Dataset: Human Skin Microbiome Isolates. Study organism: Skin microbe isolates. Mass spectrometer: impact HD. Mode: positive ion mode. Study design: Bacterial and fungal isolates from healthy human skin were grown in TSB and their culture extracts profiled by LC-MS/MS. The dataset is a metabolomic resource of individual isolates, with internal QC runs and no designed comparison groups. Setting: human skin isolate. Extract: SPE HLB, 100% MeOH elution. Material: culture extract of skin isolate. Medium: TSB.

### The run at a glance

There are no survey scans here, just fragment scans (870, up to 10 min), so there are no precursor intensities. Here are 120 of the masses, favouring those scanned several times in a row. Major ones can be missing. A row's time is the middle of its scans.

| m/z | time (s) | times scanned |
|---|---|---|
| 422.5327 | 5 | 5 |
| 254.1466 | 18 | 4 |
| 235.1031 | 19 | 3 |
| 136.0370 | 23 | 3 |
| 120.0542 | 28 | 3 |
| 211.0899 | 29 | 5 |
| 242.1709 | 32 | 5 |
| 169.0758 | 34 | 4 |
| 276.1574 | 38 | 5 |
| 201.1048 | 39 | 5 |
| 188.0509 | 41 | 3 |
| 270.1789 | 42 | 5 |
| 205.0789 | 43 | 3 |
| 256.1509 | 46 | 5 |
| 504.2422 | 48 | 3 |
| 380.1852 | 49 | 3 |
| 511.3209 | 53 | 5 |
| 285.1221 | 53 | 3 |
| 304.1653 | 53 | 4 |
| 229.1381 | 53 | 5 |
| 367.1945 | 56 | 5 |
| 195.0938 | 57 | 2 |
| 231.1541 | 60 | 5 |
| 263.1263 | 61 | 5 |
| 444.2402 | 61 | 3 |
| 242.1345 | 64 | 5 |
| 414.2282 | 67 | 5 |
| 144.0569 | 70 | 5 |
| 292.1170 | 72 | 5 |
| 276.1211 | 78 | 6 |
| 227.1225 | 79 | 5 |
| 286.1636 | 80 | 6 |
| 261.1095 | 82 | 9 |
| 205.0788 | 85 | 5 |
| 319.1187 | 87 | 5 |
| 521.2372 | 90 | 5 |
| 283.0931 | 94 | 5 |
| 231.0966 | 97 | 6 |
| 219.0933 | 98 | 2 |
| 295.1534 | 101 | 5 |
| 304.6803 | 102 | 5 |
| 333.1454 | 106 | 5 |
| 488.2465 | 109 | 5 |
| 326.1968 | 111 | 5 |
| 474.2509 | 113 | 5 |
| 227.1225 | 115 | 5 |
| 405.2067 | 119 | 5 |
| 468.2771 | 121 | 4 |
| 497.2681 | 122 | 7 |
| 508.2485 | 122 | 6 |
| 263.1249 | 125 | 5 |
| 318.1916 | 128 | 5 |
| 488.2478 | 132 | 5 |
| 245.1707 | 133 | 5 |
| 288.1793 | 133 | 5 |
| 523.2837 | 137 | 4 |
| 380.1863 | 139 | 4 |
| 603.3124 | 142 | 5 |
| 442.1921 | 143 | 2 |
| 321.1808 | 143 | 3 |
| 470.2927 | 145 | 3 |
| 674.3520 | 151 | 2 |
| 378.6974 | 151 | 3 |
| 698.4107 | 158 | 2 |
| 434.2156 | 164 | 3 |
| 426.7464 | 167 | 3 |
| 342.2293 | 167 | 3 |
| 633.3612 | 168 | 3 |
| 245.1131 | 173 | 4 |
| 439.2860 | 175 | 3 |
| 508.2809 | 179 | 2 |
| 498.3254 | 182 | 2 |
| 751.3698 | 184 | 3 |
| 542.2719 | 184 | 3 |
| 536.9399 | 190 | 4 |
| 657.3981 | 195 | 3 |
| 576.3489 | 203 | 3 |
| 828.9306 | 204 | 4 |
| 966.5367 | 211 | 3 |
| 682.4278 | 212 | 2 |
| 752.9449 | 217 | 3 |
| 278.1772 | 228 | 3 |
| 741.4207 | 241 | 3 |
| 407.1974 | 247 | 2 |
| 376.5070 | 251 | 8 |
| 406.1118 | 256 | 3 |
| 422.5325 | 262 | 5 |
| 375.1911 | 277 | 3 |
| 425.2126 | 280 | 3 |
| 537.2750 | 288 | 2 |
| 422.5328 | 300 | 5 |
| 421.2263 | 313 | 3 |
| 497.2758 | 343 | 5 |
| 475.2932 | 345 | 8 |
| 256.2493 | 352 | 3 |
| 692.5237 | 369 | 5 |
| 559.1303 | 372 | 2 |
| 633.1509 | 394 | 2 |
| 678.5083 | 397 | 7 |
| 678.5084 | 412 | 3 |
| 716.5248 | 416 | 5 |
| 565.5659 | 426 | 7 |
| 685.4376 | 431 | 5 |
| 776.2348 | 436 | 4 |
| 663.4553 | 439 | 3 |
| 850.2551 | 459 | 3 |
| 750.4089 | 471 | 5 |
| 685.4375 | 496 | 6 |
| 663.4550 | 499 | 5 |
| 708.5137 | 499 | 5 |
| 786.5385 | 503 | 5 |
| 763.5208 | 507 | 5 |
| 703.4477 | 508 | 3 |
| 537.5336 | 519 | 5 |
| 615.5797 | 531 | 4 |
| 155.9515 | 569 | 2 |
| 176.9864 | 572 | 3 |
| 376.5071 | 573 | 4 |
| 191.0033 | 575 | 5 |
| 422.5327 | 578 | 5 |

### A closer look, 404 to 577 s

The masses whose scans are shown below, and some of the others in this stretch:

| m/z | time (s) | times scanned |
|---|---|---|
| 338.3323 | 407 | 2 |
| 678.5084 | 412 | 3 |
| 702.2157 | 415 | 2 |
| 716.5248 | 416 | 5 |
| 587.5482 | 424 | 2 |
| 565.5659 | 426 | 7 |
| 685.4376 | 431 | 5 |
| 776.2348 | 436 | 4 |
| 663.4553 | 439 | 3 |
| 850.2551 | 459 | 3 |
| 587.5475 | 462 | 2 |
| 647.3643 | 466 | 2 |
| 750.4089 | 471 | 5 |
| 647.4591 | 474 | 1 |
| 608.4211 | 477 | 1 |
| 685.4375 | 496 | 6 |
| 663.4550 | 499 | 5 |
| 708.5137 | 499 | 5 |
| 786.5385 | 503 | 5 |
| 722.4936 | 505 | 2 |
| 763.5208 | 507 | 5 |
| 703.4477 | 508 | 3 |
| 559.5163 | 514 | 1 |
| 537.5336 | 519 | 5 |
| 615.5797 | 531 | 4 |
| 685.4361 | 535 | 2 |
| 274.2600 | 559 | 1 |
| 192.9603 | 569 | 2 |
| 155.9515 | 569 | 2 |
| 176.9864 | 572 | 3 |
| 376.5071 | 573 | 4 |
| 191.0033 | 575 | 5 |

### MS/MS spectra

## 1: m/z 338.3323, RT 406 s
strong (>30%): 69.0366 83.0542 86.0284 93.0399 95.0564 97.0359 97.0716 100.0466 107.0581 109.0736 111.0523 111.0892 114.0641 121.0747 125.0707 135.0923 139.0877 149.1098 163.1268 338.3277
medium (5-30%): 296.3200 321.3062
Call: Losses from the precursor: NH3 to 321.3062, C2H2O to 296.3200. Fragments with one fitting formula: 125.0707 C6H9N2O+.

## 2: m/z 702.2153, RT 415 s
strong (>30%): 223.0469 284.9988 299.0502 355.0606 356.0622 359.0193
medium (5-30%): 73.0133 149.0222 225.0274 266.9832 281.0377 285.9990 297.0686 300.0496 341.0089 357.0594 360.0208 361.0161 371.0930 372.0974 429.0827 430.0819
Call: Ranked ion formulas (unconfirmed): C32H36N3O15+, score 0.24.

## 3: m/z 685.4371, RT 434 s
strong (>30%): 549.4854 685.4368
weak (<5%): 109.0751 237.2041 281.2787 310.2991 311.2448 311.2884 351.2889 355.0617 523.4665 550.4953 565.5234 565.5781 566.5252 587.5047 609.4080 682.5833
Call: Ion formula probably C37H67O7P2+. A better scan would help confirm this.

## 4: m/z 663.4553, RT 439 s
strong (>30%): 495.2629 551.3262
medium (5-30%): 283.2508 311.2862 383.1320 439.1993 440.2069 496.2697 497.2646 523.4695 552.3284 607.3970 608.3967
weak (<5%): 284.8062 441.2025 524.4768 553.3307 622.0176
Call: Composition C42H64O4P+; not identified further. A better scan would help confirm this.

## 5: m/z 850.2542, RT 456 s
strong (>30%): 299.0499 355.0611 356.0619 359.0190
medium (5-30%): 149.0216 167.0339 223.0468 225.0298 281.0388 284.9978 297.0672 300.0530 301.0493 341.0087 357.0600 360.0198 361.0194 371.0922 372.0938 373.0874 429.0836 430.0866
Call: Ion formula probably C42H44NO18+. Another ion of the same compound would help confirm this. Confidence 0.76.
Peaks:
  167.0339 = C8H7O4+
  223.0468 = C10H9NO5+•
  357.0600 = C18H13O8+
  361.0194 = C16H9O10+
  371.0922 = C23H15O5+
  429.0836 = C24H15NO7+•

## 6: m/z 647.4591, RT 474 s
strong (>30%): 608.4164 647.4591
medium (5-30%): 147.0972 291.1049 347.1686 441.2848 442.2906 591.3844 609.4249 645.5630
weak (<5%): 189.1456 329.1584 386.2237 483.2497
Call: Ion formula probably C42H64O3P+. This spectrum alone may not be enough to confirm it.

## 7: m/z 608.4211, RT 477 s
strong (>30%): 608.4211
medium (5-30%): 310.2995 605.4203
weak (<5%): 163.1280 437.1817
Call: Ion formula probably C31H64NO6P2+. A better scan would help confirm this.

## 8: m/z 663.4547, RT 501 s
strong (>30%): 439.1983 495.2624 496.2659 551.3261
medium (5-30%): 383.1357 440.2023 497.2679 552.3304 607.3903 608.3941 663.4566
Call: Composition C42H64O4P+; not identified further. A better scan would help confirm this.

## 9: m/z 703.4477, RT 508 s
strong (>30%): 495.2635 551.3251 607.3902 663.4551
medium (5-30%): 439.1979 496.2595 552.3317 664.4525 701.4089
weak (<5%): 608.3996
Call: Ion formula probably C42H65NaO5P+. Confidence 0.87.
Peaks:
  495.2635 = C28H41NaO4P+
  551.3251 = C32H49NaO4P+
  663.4551 = C42H64O4P+ loss of HNaO

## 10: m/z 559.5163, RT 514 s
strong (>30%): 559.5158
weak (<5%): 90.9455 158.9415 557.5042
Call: Likely inorganic or metal-containing ion. Confidence 0.80.

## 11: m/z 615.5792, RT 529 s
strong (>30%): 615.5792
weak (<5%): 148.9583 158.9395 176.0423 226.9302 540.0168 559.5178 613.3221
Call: Ion formula probably C38H76N2NaO2+. A better scan would help confirm this.

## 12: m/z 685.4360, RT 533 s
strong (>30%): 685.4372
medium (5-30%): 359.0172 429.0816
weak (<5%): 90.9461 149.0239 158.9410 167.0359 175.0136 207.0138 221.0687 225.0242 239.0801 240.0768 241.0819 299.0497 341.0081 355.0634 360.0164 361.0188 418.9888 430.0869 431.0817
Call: Composition C42H63NaO4P+; not identified further. Another ion of the same compound would help confirm this.

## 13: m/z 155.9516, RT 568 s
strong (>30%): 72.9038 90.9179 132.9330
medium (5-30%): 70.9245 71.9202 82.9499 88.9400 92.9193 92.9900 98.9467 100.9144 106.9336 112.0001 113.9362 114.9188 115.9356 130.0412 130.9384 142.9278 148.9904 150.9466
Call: Likely inorganic or metal-containing ion. Confidence 0.80.

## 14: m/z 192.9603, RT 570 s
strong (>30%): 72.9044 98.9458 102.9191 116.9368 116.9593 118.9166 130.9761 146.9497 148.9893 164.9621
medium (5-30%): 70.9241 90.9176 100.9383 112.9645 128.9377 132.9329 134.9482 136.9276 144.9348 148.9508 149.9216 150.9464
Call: Likely inorganic or metal-containing ion. Confidence 0.80.

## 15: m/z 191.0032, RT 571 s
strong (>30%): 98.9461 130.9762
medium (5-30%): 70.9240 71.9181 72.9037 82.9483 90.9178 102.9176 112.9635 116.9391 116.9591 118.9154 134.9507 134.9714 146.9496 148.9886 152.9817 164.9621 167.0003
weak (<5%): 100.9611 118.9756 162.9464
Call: Likely inorganic or metal-containing ion. Confidence 0.80.

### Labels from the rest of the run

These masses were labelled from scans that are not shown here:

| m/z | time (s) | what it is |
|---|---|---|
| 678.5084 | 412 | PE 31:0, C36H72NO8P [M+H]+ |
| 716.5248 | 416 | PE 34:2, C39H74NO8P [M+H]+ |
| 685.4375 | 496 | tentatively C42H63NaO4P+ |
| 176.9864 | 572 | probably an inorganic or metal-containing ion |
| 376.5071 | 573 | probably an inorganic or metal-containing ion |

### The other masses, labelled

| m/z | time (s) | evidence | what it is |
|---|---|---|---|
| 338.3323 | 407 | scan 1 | not assigned |
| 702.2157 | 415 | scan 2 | not assigned |
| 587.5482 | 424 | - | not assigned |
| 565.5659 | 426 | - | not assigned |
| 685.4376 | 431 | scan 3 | tentatively C37H67O7P2+ |
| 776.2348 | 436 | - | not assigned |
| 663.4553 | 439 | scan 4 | probably C42H64O4P+ |
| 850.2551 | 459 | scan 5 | tentatively C42H44NO18+ |
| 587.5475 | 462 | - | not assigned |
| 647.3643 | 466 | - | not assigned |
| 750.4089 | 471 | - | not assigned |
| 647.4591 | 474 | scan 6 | tentatively C42H64O3P+ |
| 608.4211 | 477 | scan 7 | tentatively C31H64NO6P2+ |
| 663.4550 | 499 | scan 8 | probably C42H64O4P+ |
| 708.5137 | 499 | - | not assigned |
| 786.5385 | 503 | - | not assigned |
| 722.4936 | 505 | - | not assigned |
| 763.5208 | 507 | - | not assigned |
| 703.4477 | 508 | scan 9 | tentatively C42H65NaO5P+ |
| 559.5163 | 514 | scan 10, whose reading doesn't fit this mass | not assigned |
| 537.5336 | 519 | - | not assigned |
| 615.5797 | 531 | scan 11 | tentatively C38H76N2NaO2+ |
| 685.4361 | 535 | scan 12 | probably C42H63NaO4P+ |
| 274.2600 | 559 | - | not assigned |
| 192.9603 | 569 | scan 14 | probably an inorganic or metal-containing ion |
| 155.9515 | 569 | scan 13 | probably an inorganic or metal-containing ion |
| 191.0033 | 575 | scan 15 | probably an inorganic or metal-containing ion |